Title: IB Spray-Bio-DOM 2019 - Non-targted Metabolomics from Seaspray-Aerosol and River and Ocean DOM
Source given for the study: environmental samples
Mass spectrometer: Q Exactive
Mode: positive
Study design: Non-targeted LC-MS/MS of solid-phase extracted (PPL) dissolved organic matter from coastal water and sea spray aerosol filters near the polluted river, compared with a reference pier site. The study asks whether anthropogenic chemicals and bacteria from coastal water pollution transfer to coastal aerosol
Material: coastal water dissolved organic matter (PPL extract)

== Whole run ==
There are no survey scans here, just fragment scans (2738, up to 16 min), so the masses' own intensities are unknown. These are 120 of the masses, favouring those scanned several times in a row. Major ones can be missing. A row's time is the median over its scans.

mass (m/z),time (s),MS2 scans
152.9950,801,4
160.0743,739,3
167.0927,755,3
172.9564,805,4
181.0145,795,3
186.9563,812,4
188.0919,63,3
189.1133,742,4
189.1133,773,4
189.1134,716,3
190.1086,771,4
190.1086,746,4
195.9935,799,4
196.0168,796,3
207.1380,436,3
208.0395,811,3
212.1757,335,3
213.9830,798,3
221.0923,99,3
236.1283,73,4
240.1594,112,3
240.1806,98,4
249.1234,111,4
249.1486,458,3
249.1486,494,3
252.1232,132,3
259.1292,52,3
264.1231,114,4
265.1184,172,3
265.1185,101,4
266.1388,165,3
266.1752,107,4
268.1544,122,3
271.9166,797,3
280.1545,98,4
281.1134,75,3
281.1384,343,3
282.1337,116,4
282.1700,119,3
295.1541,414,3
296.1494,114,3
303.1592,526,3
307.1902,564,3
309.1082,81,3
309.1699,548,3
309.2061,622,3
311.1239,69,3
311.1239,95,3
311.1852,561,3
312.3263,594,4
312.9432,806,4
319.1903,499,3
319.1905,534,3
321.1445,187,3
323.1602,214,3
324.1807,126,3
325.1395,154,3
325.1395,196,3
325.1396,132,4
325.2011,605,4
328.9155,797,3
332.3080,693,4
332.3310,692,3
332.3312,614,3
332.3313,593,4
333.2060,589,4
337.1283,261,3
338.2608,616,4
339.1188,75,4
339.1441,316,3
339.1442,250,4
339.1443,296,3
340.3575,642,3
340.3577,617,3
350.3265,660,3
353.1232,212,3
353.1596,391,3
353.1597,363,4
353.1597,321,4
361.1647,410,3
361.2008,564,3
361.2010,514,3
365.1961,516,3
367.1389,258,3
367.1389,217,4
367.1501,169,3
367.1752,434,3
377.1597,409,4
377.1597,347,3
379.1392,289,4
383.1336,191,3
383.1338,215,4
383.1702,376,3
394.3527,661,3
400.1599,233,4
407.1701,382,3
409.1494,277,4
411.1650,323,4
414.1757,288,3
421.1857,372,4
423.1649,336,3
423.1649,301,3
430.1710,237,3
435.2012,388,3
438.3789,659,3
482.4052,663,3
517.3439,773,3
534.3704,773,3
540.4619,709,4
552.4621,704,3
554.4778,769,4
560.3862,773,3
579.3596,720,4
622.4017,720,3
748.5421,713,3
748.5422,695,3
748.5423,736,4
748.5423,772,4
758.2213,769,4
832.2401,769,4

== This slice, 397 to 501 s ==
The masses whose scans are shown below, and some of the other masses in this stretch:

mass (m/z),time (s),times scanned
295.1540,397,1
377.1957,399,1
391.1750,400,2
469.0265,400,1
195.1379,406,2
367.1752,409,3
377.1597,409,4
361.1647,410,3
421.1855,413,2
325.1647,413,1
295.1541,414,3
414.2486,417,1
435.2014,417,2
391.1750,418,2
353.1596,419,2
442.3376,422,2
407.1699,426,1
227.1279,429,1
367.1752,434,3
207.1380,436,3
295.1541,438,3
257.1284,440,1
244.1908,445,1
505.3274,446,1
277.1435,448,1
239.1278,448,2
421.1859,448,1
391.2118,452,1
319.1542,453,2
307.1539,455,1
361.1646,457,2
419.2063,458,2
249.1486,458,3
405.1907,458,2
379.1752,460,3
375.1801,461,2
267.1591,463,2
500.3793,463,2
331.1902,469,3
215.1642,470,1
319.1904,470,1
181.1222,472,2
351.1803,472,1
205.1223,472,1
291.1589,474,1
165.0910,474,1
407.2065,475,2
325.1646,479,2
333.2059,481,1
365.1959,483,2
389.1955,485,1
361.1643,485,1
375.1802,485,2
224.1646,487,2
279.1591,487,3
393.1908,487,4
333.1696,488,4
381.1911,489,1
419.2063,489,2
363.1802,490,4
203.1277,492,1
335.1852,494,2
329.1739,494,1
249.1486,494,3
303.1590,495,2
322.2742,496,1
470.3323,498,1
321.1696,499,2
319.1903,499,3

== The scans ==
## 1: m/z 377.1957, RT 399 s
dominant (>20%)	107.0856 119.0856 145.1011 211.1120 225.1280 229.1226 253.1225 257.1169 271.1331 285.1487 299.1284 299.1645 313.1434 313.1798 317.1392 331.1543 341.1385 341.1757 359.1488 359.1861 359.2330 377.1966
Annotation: Ion C21H29O6+, likely [M+H]+ of C21H28O6; structure open.
Fragment ions: 107.0856 C8H11+; 119.0856 C9H11+; 145.1011 C11H13+; 211.1120 C15H15O+; 225.1280 C16H17O+; 229.1226 C15H17O2+; 257.1169 C16H17O3+; 271.1331 C17H19O3+; 285.1487 C18H21O3+; 299.1284 C18H19O4+; 299.1645 C19H23O3+; 313.1434 C19H21O4+; 313.1798 C20H25O3+; 317.1392 C18H21O5+; 331.1543 C19H23O5+; 341.1757 C21H25O4+; 359.1861 C21H27O5+; 377.1966 precursor

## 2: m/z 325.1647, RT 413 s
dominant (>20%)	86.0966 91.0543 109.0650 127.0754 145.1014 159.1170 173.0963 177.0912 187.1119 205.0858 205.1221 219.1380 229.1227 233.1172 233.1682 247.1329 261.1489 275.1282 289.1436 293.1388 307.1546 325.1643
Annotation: Losses from the precursor: H2O to 307.1546, CH4O to 293.1388, CH2O2 + H2O to 261.1489, C6H12O6 to 145.1014. Low-mass fragments fit 159.1170 C12H15+, 145.1014 C11H13+, 127.0754 C7H11O2+, 109.0650 C7H9O+, 91.0543 C7H7+, 86.0966 C5H12N+. Often a marker: 91.0543 (benzyl or tropylium), 86.0966 (leucine or isoleucine immonium); isomers are possible. Formula: undetermined. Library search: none.

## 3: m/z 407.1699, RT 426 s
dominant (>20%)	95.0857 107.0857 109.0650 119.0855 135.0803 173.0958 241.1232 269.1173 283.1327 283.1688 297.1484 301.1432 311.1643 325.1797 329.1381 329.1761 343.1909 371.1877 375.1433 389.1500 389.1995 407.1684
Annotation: Ion formula probably C21H27O8+.
Fragment ions: 95.0857 C7H11+; 107.0857 C8H11+; 109.0650 C7H9O+; 119.0855 C9H11+; 135.0803 C9H11O+; 173.0958 C12H13O+; 241.1232 C16H17O2+; 269.1173 C17H17O3+; 283.1327 C18H19O3+; 283.1688 C19H23O2+; 297.1484 C19H21O3+; 301.1432 C18H21O4+; 311.1643 C20H23O3+; 329.1381 C19H21O5+; 375.1433 C20H23O7+; 407.1684 precursor

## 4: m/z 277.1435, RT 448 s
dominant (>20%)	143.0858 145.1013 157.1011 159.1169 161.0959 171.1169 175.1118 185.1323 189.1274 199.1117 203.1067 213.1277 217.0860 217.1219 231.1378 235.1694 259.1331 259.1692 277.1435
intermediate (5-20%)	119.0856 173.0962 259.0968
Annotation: Ion formula C16H21O4+; adduct and structure open.
Fragment ions: 119.0856 C9H11+; 143.0858 C11H11+; 145.1013 C11H13+; 157.1011 C12H13+; 159.1169 C12H15+; 161.0959 C11H13O+; 171.1169 C13H15+; 173.0962 C12H13O+; 175.1118 C12H15O+; 185.1323 C14H17+; 189.1274 C13H17O+; 199.1117 C14H15O+; 203.1067 C13H15O2+; 213.1277 C15H17O+; 217.0860 C13H13O3+; 217.1219 C14H17O2+; 231.1378 C15H19O2+; 259.1331 C16H19O3+; 277.1435 precursor

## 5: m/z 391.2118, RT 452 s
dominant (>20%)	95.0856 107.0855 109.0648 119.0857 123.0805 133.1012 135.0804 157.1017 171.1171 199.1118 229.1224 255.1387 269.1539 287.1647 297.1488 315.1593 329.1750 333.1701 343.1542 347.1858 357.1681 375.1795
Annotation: Ion C22H31O6+, likely [M+H]+ of C22H30O6; structure open.
Fragment ions: 95.0856 C7H11+; 107.0855 C8H11+; 109.0648 C7H9O+; 119.0857 C9H11+; 123.0805 C8H11O+; 133.1012 C10H13+; 135.0804 C9H11O+; 157.1017 C12H13+; 171.1171 C13H15+; 199.1118 C14H15O+; 229.1224 C15H17O2+; 255.1387 C17H19O2+; 269.1539 C18H21O2+; 287.1647 C18H23O3+; 297.1488 C19H21O3+; 315.1593 C19H23O4+; 329.1750 C20H25O4+; 333.1701 C19H25O5+; 343.1542 C20H23O5+; 347.1858 C20H27O5+; 375.1795 C21H27O6+

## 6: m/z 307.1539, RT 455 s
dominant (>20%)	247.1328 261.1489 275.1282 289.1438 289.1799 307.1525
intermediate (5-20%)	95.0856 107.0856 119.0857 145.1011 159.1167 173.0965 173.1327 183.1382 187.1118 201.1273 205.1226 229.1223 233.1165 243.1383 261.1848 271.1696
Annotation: Ion formula C17H23O5+; adduct and structure open.
Fragment ions: 95.0856 C7H11+; 107.0856 C8H11+; 119.0857 C9H11+; 145.1011 C11H13+; 159.1167 C12H15+; 173.0965 C12H13O+; 173.1327 C13H17+; 183.1382 C11H19O2+; 187.1118 C13H15O+; 201.1273 C14H17O+; 205.1226 C13H17O2+; 229.1223 C15H17O2+; 233.1165 C14H17O3+; 243.1383 C16H19O2+; 247.1328 C15H19O3+; 261.1489 C16H21O3+; 275.1282 C16H19O4+; 289.1438 C17H21O4+; 307.1525 precursor

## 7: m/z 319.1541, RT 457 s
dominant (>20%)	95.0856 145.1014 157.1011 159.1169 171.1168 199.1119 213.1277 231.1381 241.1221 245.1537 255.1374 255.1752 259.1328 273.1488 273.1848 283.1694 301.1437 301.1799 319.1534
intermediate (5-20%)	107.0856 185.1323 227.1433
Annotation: Ion formula C18H23O5+; adduct and structure open.
Fragment ions: 95.0856 C7H11+; 107.0856 C8H11+; 145.1014 C11H13+; 157.1011 C12H13+; 159.1169 C12H15+; 171.1168 C13H15+; 185.1323 C14H17+; 199.1119 C14H15O+; 213.1277 C15H17O+; 227.1433 C16H19O+; 231.1381 C15H19O2+; 241.1221 C16H17O2+; 245.1537 C16H21O2+; 255.1374 C17H19O2+; 259.1328 C16H19O3+; 273.1488 C17H21O3+; 301.1437 C18H21O4+; 319.1534 precursor

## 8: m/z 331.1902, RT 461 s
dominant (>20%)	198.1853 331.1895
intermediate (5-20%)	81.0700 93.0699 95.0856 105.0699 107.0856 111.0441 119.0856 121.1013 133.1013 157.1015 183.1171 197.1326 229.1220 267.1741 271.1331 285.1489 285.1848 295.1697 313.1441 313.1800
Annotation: Ion formula C20H27O4+; adduct and structure open.

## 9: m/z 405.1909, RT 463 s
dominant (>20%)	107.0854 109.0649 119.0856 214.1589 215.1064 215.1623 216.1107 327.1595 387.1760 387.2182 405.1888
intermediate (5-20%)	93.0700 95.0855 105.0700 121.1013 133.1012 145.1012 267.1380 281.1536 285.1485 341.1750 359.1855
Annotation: Ion C22H29O7+, likely [M+H]+ of C22H28O7; structure open.
Fragment ions: 93.0700 C7H9+; 95.0855 C7H11+; 105.0700 C8H9+; 107.0854 C8H11+; 109.0649 C7H9O+; 119.0856 C9H11+; 121.1013 C9H13+; 133.1012 C10H13+; 145.1012 C11H13+; 215.1064 C14H15O2+; 267.1380 C18H19O2+; 281.1536 C19H21O2+; 285.1485 C18H21O3+; 327.1595 C20H23O4+; 341.1750 C21H25O4+; 359.1855 C21H27O5+; 405.1888 precursor

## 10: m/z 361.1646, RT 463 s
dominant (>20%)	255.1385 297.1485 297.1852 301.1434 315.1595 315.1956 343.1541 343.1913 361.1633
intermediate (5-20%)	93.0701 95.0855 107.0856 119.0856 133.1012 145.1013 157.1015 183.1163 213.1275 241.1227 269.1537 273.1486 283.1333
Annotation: Ion C20H25O6+, likely [M+H]+ of C20H24O6; structure open.
Fragment ions: 93.0701 C7H9+; 95.0855 C7H11+; 107.0856 C8H11+; 119.0856 C9H11+; 133.1012 C10H13+; 145.1013 C11H13+; 157.1015 C12H13+; 183.1163 C14H15+; 213.1275 C15H17O+; 241.1227 C16H17O2+; 255.1385 C17H19O2+; 269.1537 C18H21O2+; 273.1486 C17H21O3+; 283.1333 C18H19O3+; 297.1485 C19H21O3+; 301.1434 C18H21O4+; 315.1595 C19H23O4+; 343.1541 C20H23O5+; 361.1633 precursor

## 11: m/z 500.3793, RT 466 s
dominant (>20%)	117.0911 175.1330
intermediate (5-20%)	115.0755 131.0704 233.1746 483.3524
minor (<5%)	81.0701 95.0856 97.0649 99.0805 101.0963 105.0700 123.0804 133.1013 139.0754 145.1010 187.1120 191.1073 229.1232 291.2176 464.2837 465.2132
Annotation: [M+NH4]+ of C24H50O9, probably PPG (8), CC(O)COC(C)COC(C)COC(C)COC(C)COC(C)COC(C)COC(C)CO. Class: Organooxygen compounds.
Candidates for C24H50O9 [M+NH4]+, with the chance of each: PPG (8), CC(O)COC(C)COC(C)COC(C)COC(C)COC(C)COC(C)COC(C)CO (0.74); OCCCOCCCOCCCOCCCOCCCOCCCOCCCOCCCO (0.05); CC(O)COC(C)COC(C)COC(C)COCC(C)OCC(C)OCC(C)OCC(C)O (0.04); other (0.17)
Fragment ions: 97.0649 C6H9O+; 115.0755 C6H11O2+; 117.0911 C6H13O2+; 123.0804 C8H11O+; 131.0704 C6H11O3+; 175.1330 C9H19O3+; 233.1746 C12H25O4+; 483.3524 C24H51O9+

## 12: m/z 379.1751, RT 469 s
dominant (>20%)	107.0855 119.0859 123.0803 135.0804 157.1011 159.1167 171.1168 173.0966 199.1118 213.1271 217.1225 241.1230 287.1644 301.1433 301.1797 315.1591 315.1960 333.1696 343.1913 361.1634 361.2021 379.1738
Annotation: Ion C20H27O7+, likely [M+H]+ of C20H26O7; structure open.
Candidates for C20H26O7 [M+H]+, with the chance of each: COC(=O)CC1OC(=O)C=C2C3(C)CCCC(C)(C(C)=O)C3C(O)C3OC213 (0.14); COC1C2OC(=O)C(C2C(C)C)C2C3OC3C3(CC(C(C)=O)C(=O)O3)C12C (in silico) (0.05); CC1CC2OC(=O)C3(C)C(=O)CCC(C)(C23)C12CC(=O)C1(COC(O)C1)O2 (0.04); other (0.77)
Fragment ions: 107.0855 C8H11+; 119.0859 C9H11+; 123.0803 C8H11O+; 135.0804 C9H11O+; 157.1011 C12H13+; 159.1167 C12H15+; 171.1168 C13H15+; 173.0966 C12H13O+; 199.1118 C14H15O+; 213.1271 C15H17O+; 217.1225 C14H17O2+; 241.1230 C16H17O2+; 287.1644 C18H23O3+; 301.1433 C18H21O4+; 301.1797 C19H25O3+; 315.1591 C19H23O4+; 333.1696 C19H25O5+; 379.1738 precursor

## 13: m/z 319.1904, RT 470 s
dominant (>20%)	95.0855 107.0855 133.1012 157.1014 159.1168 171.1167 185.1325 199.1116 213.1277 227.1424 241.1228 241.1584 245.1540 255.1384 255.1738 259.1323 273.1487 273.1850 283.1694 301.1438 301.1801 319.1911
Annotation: Ion formula C19H27O4+; adduct and structure open.
Fragment ions: 95.0855 C7H11+; 107.0855 C8H11+; 133.1012 C10H13+; 157.1014 C12H13+; 159.1168 C12H15+; 171.1167 C13H15+; 185.1325 C14H17+; 199.1116 C14H15O+; 213.1277 C15H17O+; 227.1424 C16H19O+; 241.1228 C16H17O2+; 241.1584 C17H21O+; 245.1540 C16H21O2+; 255.1384 C17H19O2+; 255.1738 C18H23O+; 259.1323 C16H19O3+; 273.1487 C17H21O3+; 273.1850 C18H25O2+; 283.1694 C19H23O2+; 301.1801 C19H25O3+; 319.1911 precursor

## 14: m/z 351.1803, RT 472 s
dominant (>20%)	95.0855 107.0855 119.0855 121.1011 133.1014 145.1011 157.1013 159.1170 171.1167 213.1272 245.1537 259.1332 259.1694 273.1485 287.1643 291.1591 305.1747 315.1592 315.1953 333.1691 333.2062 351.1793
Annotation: Ion C19H27O6+, likely [M+H]+ of C19H26O6; structure open.
Fragment ions: 95.0855 C7H11+; 107.0855 C8H11+; 119.0855 C9H11+; 121.1011 C9H13+; 133.1014 C10H13+; 145.1011 C11H13+; 157.1013 C12H13+; 159.1170 C12H15+; 171.1167 C13H15+; 213.1272 C15H17O+; 245.1537 C16H21O2+; 259.1332 C16H19O3+; 259.1694 C17H23O2+; 273.1485 C17H21O3+; 287.1643 C18H23O3+; 291.1591 C17H23O4+; 305.1747 C18H25O4+; 315.1592 C19H23O4+; 333.1691 C19H25O5+; 351.1793 precursor

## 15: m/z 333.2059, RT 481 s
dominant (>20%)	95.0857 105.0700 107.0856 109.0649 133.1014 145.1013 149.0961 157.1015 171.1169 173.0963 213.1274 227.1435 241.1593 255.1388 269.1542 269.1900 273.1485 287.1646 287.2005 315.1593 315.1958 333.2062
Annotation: Ion formula C20H29O4+; adduct and structure open.
Fragment ions: 95.0857 C7H11+; 105.0700 C8H9+; 107.0856 C8H11+; 109.0649 C7H9O+; 133.1014 C10H13+; 145.1013 C11H13+; 149.0961 C10H13O+; 157.1015 C12H13+; 171.1169 C13H15+; 173.0963 C12H13O+; 213.1274 C15H17O+; 227.1435 C16H19O+; 241.1593 C17H21O+; 255.1388 C17H19O2+; 269.1542 C18H21O2+; 269.1900 C19H25O+; 273.1485 C17H21O3+; 287.1646 C18H23O3+; 287.2005 C19H27O2+; 315.1958 C20H27O3+; 333.2062 precursor

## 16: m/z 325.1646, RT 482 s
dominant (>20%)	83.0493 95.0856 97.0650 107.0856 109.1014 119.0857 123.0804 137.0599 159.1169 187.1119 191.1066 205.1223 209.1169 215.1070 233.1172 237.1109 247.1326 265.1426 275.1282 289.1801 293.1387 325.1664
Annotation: Ion C17H25O6+, likely [M+H]+ of C17H24O6; structure open.
Fragment ions: 83.0493 C5H7O+; 95.0856 C7H11+; 97.0650 C6H9O+; 107.0856 C8H11+; 109.1014 C8H13+; 119.0857 C9H11+; 123.0804 C8H11O+; 137.0599 C8H9O2+; 159.1169 C12H15+; 187.1119 C13H15O+; 191.1066 C12H15O2+; 205.1223 C13H17O2+; 209.1169 C12H17O3+; 215.1070 C14H15O2+; 233.1172 C14H17O3+; 247.1326 C15H19O3+; 265.1426 C15H21O4+; 275.1282 C16H19O4+; 293.1387 C16H21O5+; 325.1664 precursor

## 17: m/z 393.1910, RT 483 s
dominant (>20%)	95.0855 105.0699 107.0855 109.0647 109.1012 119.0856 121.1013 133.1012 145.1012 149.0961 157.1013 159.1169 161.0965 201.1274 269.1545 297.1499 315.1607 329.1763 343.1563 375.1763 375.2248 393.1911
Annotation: Ion C21H29O7+, likely [M+H]+ of C21H28O7; structure open.
Fragment ions: 95.0855 C7H11+; 105.0699 C8H9+; 107.0855 C8H11+; 109.0647 C7H9O+; 109.1012 C8H13+; 119.0856 C9H11+; 121.1013 C9H13+; 133.1012 C10H13+; 145.1012 C11H13+; 149.0961 C10H13O+; 157.1013 C12H13+; 159.1169 C12H15+; 161.0965 C11H13O+; 201.1274 C14H17O+; 269.1545 C18H21O2+; 393.1911 precursor

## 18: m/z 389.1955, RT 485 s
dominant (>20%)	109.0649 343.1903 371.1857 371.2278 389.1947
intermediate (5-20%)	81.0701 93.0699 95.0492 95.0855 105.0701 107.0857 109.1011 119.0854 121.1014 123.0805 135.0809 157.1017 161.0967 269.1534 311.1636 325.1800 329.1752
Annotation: Ion C22H29O6+, likely [M+H]+ of C22H28O6; structure open.
Fragment ions: 81.0701 C6H9+; 93.0699 C7H9+; 95.0492 C6H7O+; 95.0855 C7H11+; 105.0701 C8H9+; 107.0857 C8H11+; 109.0649 C7H9O+; 109.1011 C8H13+; 119.0854 C9H11+; 121.1014 C9H13+; 123.0805 C8H11O+; 135.0809 C9H11O+; 157.1017 C12H13+; 161.0967 C11H13O+; 269.1534 C18H21O2+; 311.1636 C20H23O3+; 325.1800 C21H25O3+; 329.1752 C20H25O4+; 343.1903 C21H27O4+; 371.1857 C22H27O5+; 389.1947 precursor

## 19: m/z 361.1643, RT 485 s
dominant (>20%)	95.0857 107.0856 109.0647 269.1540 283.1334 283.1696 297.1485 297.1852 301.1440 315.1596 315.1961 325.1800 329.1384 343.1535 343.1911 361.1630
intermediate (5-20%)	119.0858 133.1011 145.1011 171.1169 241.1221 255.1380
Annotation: Ion C20H25O6+, likely [M+H]+ of C20H24O6; structure open.
Fragment ions: 95.0857 C7H11+; 107.0856 C8H11+; 109.0647 C7H9O+; 119.0858 C9H11+; 133.1011 C10H13+; 145.1011 C11H13+; 171.1169 C13H15+; 241.1221 C16H17O2+; 255.1380 C17H19O2+; 269.1540 C18H21O2+; 283.1334 C18H19O3+; 283.1696 C19H23O2+; 297.1485 C19H21O3+; 301.1440 C18H21O4+; 315.1596 C19H23O4+; 329.1384 C19H21O5+; 343.1535 C20H23O5+; 361.1630 precursor

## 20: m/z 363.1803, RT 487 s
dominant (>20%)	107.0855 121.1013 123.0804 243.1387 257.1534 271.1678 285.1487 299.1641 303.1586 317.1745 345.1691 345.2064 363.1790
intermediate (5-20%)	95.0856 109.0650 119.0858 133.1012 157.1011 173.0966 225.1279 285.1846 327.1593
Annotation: Ion C20H27O6+, likely [M+H]+ of C20H26O6; structure open.
Fragment ions: 95.0856 C7H11+; 107.0855 C8H11+; 109.0650 C7H9O+; 119.0858 C9H11+; 121.1013 C9H13+; 123.0804 C8H11O+; 133.1012 C10H13+; 157.1011 C12H13+; 173.0966 C12H13O+; 225.1279 C16H17O+; 243.1387 C16H19O2+; 257.1534 C17H21O2+; 285.1487 C18H21O3+; 285.1846 C19H25O2+; 299.1641 C19H23O3+; 303.1586 C18H23O4+; 317.1745 C19H25O4+; 327.1593 C20H23O4+; 345.1691 C20H25O5+; 363.1790 precursor

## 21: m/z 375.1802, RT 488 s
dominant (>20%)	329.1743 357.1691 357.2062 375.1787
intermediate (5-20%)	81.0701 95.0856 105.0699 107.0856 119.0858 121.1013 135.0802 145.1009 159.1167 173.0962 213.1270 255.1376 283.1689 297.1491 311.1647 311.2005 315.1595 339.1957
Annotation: Ion formula C21H27O6+; adduct and structure open.
Fragment ions: 81.0701 C6H9+; 95.0856 C7H11+; 105.0699 C8H9+; 107.0856 C8H11+; 119.0858 C9H11+; 121.1013 C9H13+; 135.0802 C9H11O+; 145.1009 C11H13+; 159.1167 C12H15+; 173.0962 C12H13O+; 213.1270 C15H17O+; 255.1376 C17H19O2+; 283.1689 C19H23O2+; 297.1491 C19H21O3+; 311.1647 C20H23O3+; 315.1595 C19H23O4+; 329.1743 C20H25O4+; 357.1691 C21H25O5+; 375.1787 precursor

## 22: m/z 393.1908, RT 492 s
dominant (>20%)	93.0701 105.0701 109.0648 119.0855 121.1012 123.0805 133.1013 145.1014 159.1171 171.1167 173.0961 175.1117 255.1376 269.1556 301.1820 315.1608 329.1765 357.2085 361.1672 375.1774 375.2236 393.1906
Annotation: Ion formula probably C21H29O7+.
Fragment ions: 93.0701 C7H9+; 105.0701 C8H9+; 109.0648 C7H9O+; 119.0855 C9H11+; 121.1012 C9H13+; 123.0805 C8H11O+; 133.1013 C10H13+; 145.1014 C11H13+; 159.1171 C12H15+; 171.1167 C13H15+; 173.0961 C12H13O+; 175.1117 C12H15O+; 255.1376 C17H19O2+; 393.1906 precursor

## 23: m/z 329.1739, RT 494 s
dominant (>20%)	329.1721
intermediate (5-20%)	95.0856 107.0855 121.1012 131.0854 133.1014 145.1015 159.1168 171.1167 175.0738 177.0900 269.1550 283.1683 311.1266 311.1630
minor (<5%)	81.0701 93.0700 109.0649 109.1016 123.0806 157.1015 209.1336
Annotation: Losses from the precursor: H2O to 311.1630, CH2O2 to 283.1683. Low-mass fragments fit 171.1167 C13H15+, 159.1168 C12H15+, 157.1015 C12H13+, 145.1015 C11H13+, 133.1014 C10H13+, 131.0854 C10H11+, 123.0806 C8H11O+, 121.1012 C9H13+, 109.1016 C8H13+, 109.0649 C7H9O+, 107.0855 C8H11+, 95.0856 C7H11+, 93.0700 C7H9+, 81.0701 C6H9+. Candidate ion formulas, none certain: C15H26ClN4O2+ 0.18. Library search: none.

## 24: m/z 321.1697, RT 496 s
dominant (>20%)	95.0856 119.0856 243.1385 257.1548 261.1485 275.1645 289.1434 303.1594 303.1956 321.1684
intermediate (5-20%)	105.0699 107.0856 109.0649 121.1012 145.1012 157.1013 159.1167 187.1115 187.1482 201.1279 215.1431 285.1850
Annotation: Ion C18H25O5+, likely [M+H]+ of C18H24O5; structure open.
Fragment ions: 95.0856 C7H11+; 105.0699 C8H9+; 107.0856 C8H11+; 109.0649 C7H9O+; 119.0856 C9H11+; 121.1012 C9H13+; 145.1012 C11H13+; 157.1013 C12H13+; 159.1167 C12H15+; 187.1115 C13H15O+; 187.1482 C14H19+; 201.1279 C14H17O+; 215.1431 C15H19O+; 243.1385 C16H19O2+; 261.1485 C16H21O3+; 275.1645 C17H23O3+; 289.1434 C17H21O4+; 303.1594 C18H23O4+; 321.1684 precursor

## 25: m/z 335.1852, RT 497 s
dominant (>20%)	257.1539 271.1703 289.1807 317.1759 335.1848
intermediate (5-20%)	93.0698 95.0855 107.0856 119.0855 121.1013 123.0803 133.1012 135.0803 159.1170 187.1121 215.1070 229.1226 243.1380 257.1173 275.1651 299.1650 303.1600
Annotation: Ion formula C19H27O5+; adduct and structure open.
Fragment ions: 93.0698 C7H9+; 95.0855 C7H11+; 107.0856 C8H11+; 119.0855 C9H11+; 121.1013 C9H13+; 123.0803 C8H11O+; 133.1012 C10H13+; 135.0803 C9H11O+; 159.1170 C12H15+; 187.1121 C13H15O+; 215.1070 C14H15O2+; 229.1226 C15H17O2+; 243.1380 C16H19O2+; 257.1173 C16H17O3+; 257.1539 C17H21O2+; 271.1703 C18H23O2+; 275.1651 C17H23O3+; 289.1807 C18H25O3+; 299.1650 C19H23O3+; 303.1600 C18H23O4+; 335.1848 precursor

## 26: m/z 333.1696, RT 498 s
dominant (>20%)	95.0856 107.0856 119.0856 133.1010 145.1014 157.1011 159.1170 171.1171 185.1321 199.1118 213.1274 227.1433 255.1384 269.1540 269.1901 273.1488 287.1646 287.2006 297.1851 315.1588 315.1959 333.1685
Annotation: Ion formula C19H25O5+; adduct and structure open.
Fragment ions: 95.0856 C7H11+; 107.0856 C8H11+; 119.0856 C9H11+; 133.1010 C10H13+; 145.1014 C11H13+; 157.1011 C12H13+; 159.1170 C12H15+; 171.1171 C13H15+; 185.1321 C14H17+; 199.1118 C14H15O+; 213.1274 C15H17O+; 227.1433 C16H19O+; 255.1384 C17H19O2+; 269.1540 C18H21O2+; 273.1488 C17H21O3+; 287.1646 C18H23O3+; 315.1588 C19H23O4+; 333.1685 precursor

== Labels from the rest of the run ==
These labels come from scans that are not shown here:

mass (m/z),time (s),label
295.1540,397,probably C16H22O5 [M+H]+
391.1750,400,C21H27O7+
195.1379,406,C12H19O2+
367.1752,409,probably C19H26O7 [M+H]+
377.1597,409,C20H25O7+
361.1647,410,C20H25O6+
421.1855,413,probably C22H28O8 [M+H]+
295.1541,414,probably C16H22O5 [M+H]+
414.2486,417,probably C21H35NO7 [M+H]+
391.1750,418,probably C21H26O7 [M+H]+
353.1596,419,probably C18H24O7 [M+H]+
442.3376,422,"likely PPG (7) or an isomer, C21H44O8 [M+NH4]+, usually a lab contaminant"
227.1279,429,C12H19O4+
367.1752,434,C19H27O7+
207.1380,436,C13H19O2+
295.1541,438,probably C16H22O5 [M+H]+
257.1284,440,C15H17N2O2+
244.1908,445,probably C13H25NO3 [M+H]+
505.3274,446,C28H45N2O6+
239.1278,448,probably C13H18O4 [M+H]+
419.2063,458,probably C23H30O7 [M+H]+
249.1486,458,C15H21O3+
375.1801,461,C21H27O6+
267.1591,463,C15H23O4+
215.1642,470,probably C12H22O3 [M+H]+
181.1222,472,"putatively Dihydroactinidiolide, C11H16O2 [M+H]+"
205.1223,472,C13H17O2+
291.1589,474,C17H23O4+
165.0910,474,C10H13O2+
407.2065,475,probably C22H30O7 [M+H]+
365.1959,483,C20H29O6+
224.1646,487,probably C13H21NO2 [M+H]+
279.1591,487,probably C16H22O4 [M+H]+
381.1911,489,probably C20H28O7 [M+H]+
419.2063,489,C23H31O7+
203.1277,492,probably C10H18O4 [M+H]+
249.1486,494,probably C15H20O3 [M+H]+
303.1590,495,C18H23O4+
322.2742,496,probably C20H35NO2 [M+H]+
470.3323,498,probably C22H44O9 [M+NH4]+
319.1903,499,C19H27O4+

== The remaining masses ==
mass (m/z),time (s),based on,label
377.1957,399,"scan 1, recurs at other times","probably C21H28O6 [M+H]+ (perhaps background, or a peak's tail)"
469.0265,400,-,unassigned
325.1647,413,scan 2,unassigned
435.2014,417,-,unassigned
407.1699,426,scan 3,tentatively C21H27O8+
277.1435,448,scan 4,C16H21O4+
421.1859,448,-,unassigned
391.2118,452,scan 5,probably C22H30O6 [M+H]+
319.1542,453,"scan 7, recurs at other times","C18H23O5+ (perhaps background, or a peak's tail)"
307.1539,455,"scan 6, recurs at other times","C17H23O5+ (perhaps background, or a peak's tail)"
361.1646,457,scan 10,probably C20H24O6 [M+H]+
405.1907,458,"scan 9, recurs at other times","probably C22H28O7 [M+H]+ (perhaps background, or a peak's tail)"
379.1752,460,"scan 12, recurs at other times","probably C20H26O7 [M+H]+ (perhaps background, or a peak's tail)"
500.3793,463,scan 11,"likely PPG (8), C24H50O9 [M+NH4]+, usually a lab contaminant"
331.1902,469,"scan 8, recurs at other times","probably C20H27O4+ (perhaps background, or a peak's tail)"
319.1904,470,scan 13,C19H27O4+
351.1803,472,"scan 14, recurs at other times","probably C19H26O6 [M+H]+ (perhaps background, or a peak's tail)"
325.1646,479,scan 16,probably C17H24O6 [M+H]+
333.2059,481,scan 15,C20H29O4+
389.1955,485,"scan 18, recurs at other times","probably C22H28O6 [M+H]+ (perhaps background, or a peak's tail)"
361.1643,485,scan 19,probably C20H24O6 [M+H]+
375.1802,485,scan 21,C21H27O6+
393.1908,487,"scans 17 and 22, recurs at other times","probably C21H28O7 [M+H]+ (perhaps background, or a peak's tail)"
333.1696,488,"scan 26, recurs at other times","C19H25O5+ (perhaps background, or a peak's tail)"
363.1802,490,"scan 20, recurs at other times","probably C20H26O6 [M+H]+ (perhaps background, or a peak's tail)"
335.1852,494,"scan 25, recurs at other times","C19H27O5+ (perhaps background, or a peak's tail)"
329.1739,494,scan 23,unassigned
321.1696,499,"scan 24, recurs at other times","probably C18H24O5 [M+H]+ (perhaps background, or a peak's tail)"